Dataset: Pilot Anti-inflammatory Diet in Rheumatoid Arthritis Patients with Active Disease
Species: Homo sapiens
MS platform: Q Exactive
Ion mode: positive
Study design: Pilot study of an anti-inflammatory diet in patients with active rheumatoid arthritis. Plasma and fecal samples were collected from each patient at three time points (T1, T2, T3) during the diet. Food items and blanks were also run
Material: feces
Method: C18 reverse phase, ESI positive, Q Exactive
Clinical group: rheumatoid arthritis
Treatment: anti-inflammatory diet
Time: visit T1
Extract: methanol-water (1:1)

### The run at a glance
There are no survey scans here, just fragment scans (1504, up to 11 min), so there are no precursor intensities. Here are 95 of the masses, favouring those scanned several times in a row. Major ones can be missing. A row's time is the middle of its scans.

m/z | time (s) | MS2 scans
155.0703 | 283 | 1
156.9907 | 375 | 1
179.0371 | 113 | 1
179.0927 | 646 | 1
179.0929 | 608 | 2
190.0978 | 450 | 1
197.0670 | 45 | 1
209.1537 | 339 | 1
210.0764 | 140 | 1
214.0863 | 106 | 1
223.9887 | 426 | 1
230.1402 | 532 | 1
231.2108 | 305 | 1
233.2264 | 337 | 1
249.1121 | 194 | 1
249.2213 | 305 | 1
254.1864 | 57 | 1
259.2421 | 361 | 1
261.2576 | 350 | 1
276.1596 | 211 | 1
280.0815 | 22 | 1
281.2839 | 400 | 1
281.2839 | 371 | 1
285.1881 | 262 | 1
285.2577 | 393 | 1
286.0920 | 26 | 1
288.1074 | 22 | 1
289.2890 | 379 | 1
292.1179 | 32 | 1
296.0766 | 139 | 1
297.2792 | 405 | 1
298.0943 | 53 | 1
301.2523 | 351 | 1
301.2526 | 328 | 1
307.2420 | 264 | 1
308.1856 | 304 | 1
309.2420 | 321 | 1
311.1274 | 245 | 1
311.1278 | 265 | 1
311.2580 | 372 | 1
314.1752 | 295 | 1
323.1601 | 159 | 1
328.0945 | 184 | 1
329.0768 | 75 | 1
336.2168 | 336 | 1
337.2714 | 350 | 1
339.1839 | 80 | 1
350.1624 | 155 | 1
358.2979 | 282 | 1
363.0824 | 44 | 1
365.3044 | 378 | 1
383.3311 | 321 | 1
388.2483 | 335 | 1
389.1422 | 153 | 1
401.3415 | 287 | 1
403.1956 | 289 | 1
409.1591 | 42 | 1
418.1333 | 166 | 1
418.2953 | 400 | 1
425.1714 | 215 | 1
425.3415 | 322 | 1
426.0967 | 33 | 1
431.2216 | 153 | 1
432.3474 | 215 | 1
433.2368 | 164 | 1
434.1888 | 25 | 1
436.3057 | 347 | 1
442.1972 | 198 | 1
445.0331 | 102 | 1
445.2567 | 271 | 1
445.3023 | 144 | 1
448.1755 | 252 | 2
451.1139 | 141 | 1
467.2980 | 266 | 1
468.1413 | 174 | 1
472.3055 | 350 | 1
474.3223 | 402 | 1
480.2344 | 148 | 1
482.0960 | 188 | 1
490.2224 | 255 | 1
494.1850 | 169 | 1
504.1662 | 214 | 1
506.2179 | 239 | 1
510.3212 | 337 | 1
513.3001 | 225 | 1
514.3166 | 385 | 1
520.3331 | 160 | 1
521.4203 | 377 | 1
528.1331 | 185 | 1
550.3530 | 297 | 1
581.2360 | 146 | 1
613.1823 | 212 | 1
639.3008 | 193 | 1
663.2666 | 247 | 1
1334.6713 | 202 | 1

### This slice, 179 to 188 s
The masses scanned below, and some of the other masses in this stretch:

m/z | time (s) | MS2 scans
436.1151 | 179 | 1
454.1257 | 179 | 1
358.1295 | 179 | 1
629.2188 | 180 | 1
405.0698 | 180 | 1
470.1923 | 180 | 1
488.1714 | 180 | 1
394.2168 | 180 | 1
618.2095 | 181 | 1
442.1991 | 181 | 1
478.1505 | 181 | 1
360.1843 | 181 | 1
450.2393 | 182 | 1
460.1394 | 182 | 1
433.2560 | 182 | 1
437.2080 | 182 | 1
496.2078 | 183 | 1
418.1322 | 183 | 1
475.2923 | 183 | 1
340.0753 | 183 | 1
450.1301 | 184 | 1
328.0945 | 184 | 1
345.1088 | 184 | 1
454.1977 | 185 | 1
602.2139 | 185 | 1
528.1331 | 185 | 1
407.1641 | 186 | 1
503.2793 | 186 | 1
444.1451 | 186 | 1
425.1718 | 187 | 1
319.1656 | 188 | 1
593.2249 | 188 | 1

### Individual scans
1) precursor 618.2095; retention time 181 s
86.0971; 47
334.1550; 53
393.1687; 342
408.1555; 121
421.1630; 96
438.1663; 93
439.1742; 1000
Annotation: Candidate ion formulas, none certain: C35H33NNaO8+, score 0.26.

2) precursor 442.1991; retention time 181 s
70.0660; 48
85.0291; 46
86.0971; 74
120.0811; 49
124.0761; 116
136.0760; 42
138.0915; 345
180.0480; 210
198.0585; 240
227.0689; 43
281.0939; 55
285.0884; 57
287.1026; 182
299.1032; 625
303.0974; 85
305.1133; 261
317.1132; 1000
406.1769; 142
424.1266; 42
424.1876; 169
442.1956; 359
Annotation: Best ion formula, uncertain: C23H28N3O6+. Confidence 0.82.
Fragment ions: 70.0660 = C4H8N+; 85.0291 = C4H5O2+; 86.0971 = C5H12N+; 120.0811 = C8H10N+; 124.0761 = C7H10NO+; 136.0760 = C8H10NO+; 138.0915 = C8H12NO+; 285.0884 = C15H13N2O4+ (loss of C8H15NO2); 287.1026 = C15H15N2O4+ (loss of C8H13NO2); 299.1032 = C16H15N2O4+ (loss of C7H13NO2); 303.0974 = C15H15N2O5+ (loss of C8H13NO); 305.1133 = C15H17N2O5+ (loss of C8H11NO); 317.1132 = C16H17N2O5+ (loss of C7H11NO); 406.1769 = C23H24N3O4+ (loss of 2 H2O); 424.1876 = C23H26N3O5+ (loss of H2O); 442.1956 = precursor

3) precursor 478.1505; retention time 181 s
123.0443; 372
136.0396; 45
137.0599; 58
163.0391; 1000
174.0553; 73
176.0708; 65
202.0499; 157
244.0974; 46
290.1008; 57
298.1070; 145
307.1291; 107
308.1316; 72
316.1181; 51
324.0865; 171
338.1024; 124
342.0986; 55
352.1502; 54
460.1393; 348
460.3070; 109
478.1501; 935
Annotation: Best ion formula, uncertain: C26H24NO8+. This ion alone may not settle the call. Confidence 0.58.
Fragment ions: 123.0443 = C7H7O2+; 136.0396 = C7H6NO2+; 137.0599 = C8H9O2+; 163.0391 = C9H7O3+; 174.0553 = C10H8NO2+; 176.0708 = C10H10NO2+; 202.0499 = C11H8NO3+; 244.0974 = C14H14NO3+; 316.1181 = C17H18NO5+ (loss of C9H6O3); 324.0865 = C18H14NO5+ (loss of C8H10O3); 338.1024 = C19H16NO5+ (loss of C7H8O3); 342.0986 = C18H16NO6+ (loss of C8H8O2); 460.1393 = C26H22NO7+ (loss of H2O); 478.1501 = precursor

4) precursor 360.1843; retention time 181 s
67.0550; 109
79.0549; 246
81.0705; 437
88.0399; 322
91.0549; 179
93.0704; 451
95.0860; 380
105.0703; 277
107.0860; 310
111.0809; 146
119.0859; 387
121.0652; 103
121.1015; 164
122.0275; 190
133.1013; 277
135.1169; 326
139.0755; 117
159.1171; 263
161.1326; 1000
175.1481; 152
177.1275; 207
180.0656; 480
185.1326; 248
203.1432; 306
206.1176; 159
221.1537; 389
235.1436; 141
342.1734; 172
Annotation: Likely formula C17H29NO5S ([M+H]+, ion C17H30NO5S+). Confidence 0.88.
Fragment ions: 67.0550 = C5H7+; 79.0549 = C6H7+; 81.0705 = C6H9+; 88.0399 = C3H6NO2+; 91.0549 = C7H7+; 93.0704 = C7H9+; 95.0860 = C7H11+; 105.0703 = C8H9+; 107.0860 = C8H11+; 111.0809 = C7H11O+; 119.0859 = C9H11+; 121.0652 = C8H9O+; 121.1015 = C9H13+; 122.0275 = C3H8NO2S+; 133.1013 = C10H13+; 135.1169 = C10H15+; 139.0755 = C8H11O2+; 159.1171 = C12H15+; 161.1326 = C12H17+ (loss of C5H13NO5S); 175.1481 = C13H19+ (loss of C4H11NO5S); 177.1275 = C12H17O+ (loss of C5H13NO4S); 180.0656 = C9H10NO3+; 185.1326 = C14H17+; 203.1432 = C14H19O+; 206.1176 = C12H16NO2+; 221.1537 = C14H21O2+ (loss of C3H9NO3S); 342.1734 = C17H28NO4S+ (loss of H2O)

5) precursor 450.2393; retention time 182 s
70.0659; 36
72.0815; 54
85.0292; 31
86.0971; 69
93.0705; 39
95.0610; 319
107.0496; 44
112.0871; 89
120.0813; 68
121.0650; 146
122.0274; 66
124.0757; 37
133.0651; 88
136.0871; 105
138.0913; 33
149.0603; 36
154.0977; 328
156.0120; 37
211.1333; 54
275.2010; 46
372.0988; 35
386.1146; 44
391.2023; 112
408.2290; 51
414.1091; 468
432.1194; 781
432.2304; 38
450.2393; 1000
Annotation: Low-mass fragments fit 154.0977 C7H12N3O+, 136.0871 C7H10N3+, 121.0650 C8H9O+, 120.0813 C8H10N+, 112.0871 C5H10N3+, 107.0496 C7H7O+, 95.0610 C5H7N2+, 93.0705 C7H9+.

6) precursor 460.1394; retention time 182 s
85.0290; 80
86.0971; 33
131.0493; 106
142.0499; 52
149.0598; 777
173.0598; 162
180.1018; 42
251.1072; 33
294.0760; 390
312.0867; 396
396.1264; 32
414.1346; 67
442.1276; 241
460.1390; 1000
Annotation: Best ion formula, uncertain: C26H22NO7+. Confidence 0.87.
Fragment ions: 85.0290 = C4H5O2+; 131.0493 = C9H7O+; 142.0499 = C6H8NO3+; 149.0598 = C9H9O2+; 173.0598 = C11H9O2+; 180.1018 = C10H14NO2+; 251.1072 = C17H15O2+; 294.0760 = C17H12NO4+ (loss of C9H10O3); 312.0867 = C17H14NO5+ (loss of C9H8O2); 414.1346 = C25H20NO5+ (loss of CH2O2); 460.1390 = precursor

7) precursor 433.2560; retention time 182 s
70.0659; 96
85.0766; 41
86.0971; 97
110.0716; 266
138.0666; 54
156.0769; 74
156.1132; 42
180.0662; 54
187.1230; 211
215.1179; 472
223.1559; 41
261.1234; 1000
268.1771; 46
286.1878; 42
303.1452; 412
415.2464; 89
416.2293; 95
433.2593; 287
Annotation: Likely formula C21H32N6O4 ([M+H]+, ion C21H33N6O4+). Confidence 0.90.
Fragment ions: 70.0659 = C4H8N+; 85.0766 = C4H9N2+; 86.0971 = C5H12N+; 110.0716 = C5H8N3+; 138.0666 = C6H8N3O+; 156.0769 = C6H10N3O2+; 156.1132 = C7H14N3O+; 180.0662 = C9H10NO3+; 187.1230 = C12H15N2+; 215.1179 = C13H15N2O+; 223.1559 = C11H19N4O+; 261.1234 = C14H17N2O3+ (loss of C7H16N4O); 268.1771 = C12H22N5O2+ (loss of C9H11NO2); 286.1878 = C12H24N5O3+ (loss of C9H9NO); 303.1452 = C15H19N4O3+ (loss of C6H14N2O); 415.2464 = C21H31N6O3+ (loss of H2O); 416.2293 = C21H30N5O4+ (loss of NH3); 433.2593 = precursor

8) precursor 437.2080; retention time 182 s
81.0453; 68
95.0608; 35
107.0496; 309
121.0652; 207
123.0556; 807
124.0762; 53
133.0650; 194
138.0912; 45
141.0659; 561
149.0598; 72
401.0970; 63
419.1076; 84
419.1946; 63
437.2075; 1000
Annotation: Best ion formula, uncertain: C25H29N2O5+. Confidence 0.65.
Fragment ions: 81.0453 = C4H5N2+; 95.0608 = C5H7N2+; 107.0496 = C7H7O+; 121.0652 = C8H9O+; 123.0556 = C6H7N2O+; 124.0762 = C7H10NO+; 133.0650 = C9H9O+; 138.0912 = C8H12NO+; 141.0659 = C6H9N2O2+; 149.0598 = C9H9O2+; 437.2075 = precursor

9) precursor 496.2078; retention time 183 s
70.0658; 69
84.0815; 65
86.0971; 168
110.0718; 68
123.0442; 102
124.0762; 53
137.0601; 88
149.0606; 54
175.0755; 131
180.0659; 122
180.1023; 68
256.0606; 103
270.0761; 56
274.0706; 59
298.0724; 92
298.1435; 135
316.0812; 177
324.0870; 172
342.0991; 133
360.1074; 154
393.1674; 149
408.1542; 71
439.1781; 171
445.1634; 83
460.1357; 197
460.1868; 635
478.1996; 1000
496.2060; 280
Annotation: Likely formula C26H29N3O7 ([M+H]+, ion C26H30N3O7+). Confidence 0.78.
Fragment ions: 70.0658 = C4H8N+; 84.0815 = C5H10N+; 86.0971 = C5H12N+; 110.0718 = C5H8N3+; 123.0442 = C7H7O2+; 124.0762 = C7H10NO+; 137.0601 = C8H9O2+; 149.0606 = C9H9O2+; 175.0755 = C11H11O2+; 180.0659 = C9H10NO3+; 180.1023 = C10H14NO2+; 256.0606 = C14H10NO4+; 270.0761 = C15H12NO4+; 274.0706 = C14H12NO5+; 298.0724 = C16H12NO5+ (loss of C10H18N2O2); 298.1435 = C18H20NO3+ (loss of C8H10N2O4); 324.0870 = C18H14NO5+ (loss of C8H16N2O2); 393.1674 = C19H25N2O7+ (loss of C7H5N); 460.1868 = C26H26N3O5+ (loss of 2 H2O); 478.1996 = C26H28N3O6+ (loss of H2O); 496.2060 = precursor

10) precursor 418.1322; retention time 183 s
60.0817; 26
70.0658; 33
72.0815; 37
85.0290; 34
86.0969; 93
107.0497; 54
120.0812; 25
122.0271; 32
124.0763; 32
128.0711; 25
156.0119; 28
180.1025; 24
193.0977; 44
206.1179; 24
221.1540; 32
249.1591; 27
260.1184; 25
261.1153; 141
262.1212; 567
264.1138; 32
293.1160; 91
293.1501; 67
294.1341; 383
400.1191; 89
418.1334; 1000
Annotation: Low-mass fragments fit 124.0763 C7H10NO+, 107.0497 C7H7O+, 86.0969 C5H12N+, 85.0290 C4H5O2+. Often a marker: 86.0969 (leucine or isoleucine immonium); isomers are possible.

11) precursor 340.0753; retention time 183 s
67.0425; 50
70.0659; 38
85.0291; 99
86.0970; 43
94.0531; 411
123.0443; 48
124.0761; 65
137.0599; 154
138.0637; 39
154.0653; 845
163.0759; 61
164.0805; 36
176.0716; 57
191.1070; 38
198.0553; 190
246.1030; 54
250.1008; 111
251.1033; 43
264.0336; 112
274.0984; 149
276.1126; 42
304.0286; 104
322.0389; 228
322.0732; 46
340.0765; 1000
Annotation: Likely formula C17H13N3O3S ([M+H]+, ion C17H14N3O3S+). Confidence 0.88.
Possible structures for C17H13N3O3S [M+H]+ (probability): 0.46 1-methyl-2-oxo-N-(2-pyridinyl)-6-benzo[cd]indolesulfonamide, CN1C(=O)c2cccc3c(S(=O)(=O)Nc4ccccn4)ccc1c23; 0.54 none of these
Fragment ions: 85.0291 = C4H5O2+; 94.0531 = C5H6N2+•; 123.0443 = C7H7O2+; 137.0599 = C8H9O2+; 176.0716 = C10H10NO2+ (loss of C7H4N2OS); 198.0553 = C12H8NO2+ (loss of C5H6N2OS); 246.1030 = C16H12N3+ (loss of CH2O3S); 274.0984 = C17H12N3O+ (loss of H2O2S); 340.0765 = precursor

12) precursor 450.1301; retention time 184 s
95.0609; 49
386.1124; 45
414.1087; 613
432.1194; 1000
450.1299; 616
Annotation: Candidate ion formulas, none certain: C23H20N3O7+, score 0.64. If right, neutral C23H19N3O7, [M+H]+. Assuming C23H20N3O7+: fragments: 432.1194 C23H18N3O6+, 414.1087 C23H16N3O5+, 95.0609 C5H7N2+. Losses from the precursor: H2O to 432.1194, 2 H2O to 414.1087.

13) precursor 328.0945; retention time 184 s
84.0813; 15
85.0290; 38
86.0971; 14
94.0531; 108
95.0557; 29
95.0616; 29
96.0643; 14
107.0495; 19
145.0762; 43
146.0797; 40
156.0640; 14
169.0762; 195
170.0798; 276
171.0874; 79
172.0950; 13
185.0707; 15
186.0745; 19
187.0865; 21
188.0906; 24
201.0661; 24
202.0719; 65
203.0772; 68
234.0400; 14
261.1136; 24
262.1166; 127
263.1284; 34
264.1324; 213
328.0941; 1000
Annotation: Low-mass fragments fit 145.0762 C9H9N2+, 107.0495 C7H7O+, 85.0290 C4H5O2+, 84.0813 C5H10N+.

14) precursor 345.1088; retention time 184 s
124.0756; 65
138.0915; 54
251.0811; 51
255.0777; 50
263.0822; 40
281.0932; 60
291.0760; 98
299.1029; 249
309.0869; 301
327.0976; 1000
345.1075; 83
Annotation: Likely formula C17H16N2O6 ([M+H]+, ion C17H17N2O6+). Confidence 0.78.
Possible structures for C17H16N2O6 [M+H]+ (probability): 0.11 O=C(O)c1cc2c([nH]c3ccccc32)c(C(=O)CC(O)C(O)CO)n1 (in silico); 0.03 O=Cc1cc2c([nH]c3ccccc32)c(C(=O)C(O)C(O)C(O)CO)n1 (in silico); 0.86 none of these
Fragment ions: 124.0756 = C7H10NO+; 138.0915 = C8H12NO+; 251.0811 = C15H11N2O2+ (loss of C2H6O4); 255.0777 = C14H11N2O3+ (loss of C3H6O3); 263.0822 = C16H11N2O2+; 281.0932 = C16H13N2O3+ (loss of CH2O2 + H2O); 291.0760 = C17H11N2O3+ (loss of 3 H2O); 299.1029 = C16H15N2O4+ (loss of CH2O2); 309.0869 = C17H13N2O4+ (loss of 2 H2O); 327.0976 = C17H15N2O5+ (loss of H2O); 345.1075 = precursor

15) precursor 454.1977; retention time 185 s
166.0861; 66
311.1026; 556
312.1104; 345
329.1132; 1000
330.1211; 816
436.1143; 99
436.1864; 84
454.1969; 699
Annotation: Best ion formula, uncertain: C24H28N3O6+. This ion alone may not settle the call. Confidence 0.53.
Fragment ions: 166.0861 = C9H12NO2+; 311.1026 = C17H15N2O4+ (loss of C7H13NO2); 312.1104 = C17H16N2O4+•; 329.1132 = C17H17N2O5+ (loss of C7H11NO); 330.1211 = C17H18N2O5+•; 436.1864 = C24H26N3O5+ (loss of H2O); 454.1969 = precursor

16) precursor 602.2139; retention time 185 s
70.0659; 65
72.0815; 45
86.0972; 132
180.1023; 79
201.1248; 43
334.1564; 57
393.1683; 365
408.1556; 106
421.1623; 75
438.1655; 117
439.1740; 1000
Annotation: Candidate ion formulas, none certain: C32H32N3O9+, score 0.09.

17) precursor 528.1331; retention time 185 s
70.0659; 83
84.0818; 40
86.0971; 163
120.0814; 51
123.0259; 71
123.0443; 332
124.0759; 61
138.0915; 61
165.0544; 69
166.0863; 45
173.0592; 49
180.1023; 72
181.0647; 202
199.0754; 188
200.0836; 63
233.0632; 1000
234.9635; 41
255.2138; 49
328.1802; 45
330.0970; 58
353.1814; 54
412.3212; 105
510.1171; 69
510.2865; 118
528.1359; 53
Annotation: Low-mass fragments fit 138.0915 C8H12NO+, 124.0759 C7H10NO+, 123.0443 C7H7O2+, 120.0814 C8H10N+, 86.0971 C5H12N+. Often a marker: 86.0971 (leucine or isoleucine immonium); isomers are possible.

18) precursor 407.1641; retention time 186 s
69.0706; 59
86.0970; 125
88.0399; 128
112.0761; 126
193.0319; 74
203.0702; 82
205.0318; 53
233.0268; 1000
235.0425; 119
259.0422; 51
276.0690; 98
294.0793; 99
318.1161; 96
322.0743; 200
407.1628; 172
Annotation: Likely formula C20H26N2O5S ([M+H]+, ion C20H27N2O5S+). Confidence 0.96. Class: Carboxylic acids and derivatives.
Fragment ions: 69.0706 = C5H9+; 86.0970 = C5H12N+; 88.0399 = C3H6NO2+; 112.0761 = C6H10NO+; 193.0319 = C10H9O2S+; 203.0702 = C12H11O3+; 205.0318 = C11H9O2S+; 233.0268 = C12H9O3S+ (loss of C8H18N2O2); 235.0425 = C12H11O3S+ (loss of C8H16N2O2); 259.0422 = C14H11O3S+ (loss of C6H16N2O2); 276.0690 = C14H14NO3S+ (loss of C6H13NO2); 294.0793 = C14H16NO4S+ (loss of C6H11NO); 318.1161 = C17H20NO3S+ (loss of C3H7NO2); 322.0743 = C15H16NO5S+ (loss of C5H11N); 407.1628 = precursor

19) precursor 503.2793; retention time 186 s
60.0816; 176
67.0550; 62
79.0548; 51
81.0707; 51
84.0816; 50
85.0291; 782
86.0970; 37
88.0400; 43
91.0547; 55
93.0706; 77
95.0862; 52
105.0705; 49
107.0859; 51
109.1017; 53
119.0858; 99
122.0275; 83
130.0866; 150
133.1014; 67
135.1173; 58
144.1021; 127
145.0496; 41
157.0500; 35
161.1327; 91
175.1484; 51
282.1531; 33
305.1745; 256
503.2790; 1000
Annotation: Low-mass fragments fit 161.1327 C12H17+, 145.0496 C6H9O4+, 144.1021 C7H14NO2+, 135.1173 C10H15+, 133.1014 C10H13+, 130.0866 C6H12NO2+, 119.0858 C9H11+, 109.1017 C8H13+, 107.0859 C8H11+, 105.0705 C8H9+, 95.0862 C7H11+, 91.0547 C7H7+, 85.0291 C4H5O2+, 79.0548 C6H7+. Often a marker: 85.0291 (the acylcarnitine marker); isomers are possible.

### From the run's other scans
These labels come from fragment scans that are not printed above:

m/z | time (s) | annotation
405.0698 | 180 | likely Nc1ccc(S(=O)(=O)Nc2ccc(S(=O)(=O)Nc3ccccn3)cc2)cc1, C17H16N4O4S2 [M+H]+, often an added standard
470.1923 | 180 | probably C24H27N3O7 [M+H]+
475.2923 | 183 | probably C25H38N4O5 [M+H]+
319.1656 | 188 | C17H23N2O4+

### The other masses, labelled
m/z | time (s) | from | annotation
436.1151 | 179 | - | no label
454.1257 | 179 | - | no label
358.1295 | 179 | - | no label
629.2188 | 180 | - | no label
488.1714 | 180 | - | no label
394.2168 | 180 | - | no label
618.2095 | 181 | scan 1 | no label
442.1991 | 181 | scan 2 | tentatively C23H28N3O6+
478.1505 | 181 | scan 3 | tentatively C26H24NO8+
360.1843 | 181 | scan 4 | probably C17H29NO5S [M+H]+
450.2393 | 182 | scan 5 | no label
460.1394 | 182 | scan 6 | tentatively C26H22NO7+
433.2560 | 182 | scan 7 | probably C21H32N6O4 [M+H]+
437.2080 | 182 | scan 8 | tentatively C25H29N2O5+
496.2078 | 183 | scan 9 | probably C26H29N3O7 [M+H]+
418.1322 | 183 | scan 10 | no label
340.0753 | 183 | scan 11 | probably C17H13N3O3S [M+H]+
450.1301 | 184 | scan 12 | no label
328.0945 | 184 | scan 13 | no label
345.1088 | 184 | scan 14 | probably C17H16N2O6 [M+H]+
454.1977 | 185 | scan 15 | tentatively C24H28N3O6+
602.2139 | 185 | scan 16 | no label
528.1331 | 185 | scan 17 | no label
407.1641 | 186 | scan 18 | probably C20H26N2O5S [M+H]+
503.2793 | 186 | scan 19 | no label
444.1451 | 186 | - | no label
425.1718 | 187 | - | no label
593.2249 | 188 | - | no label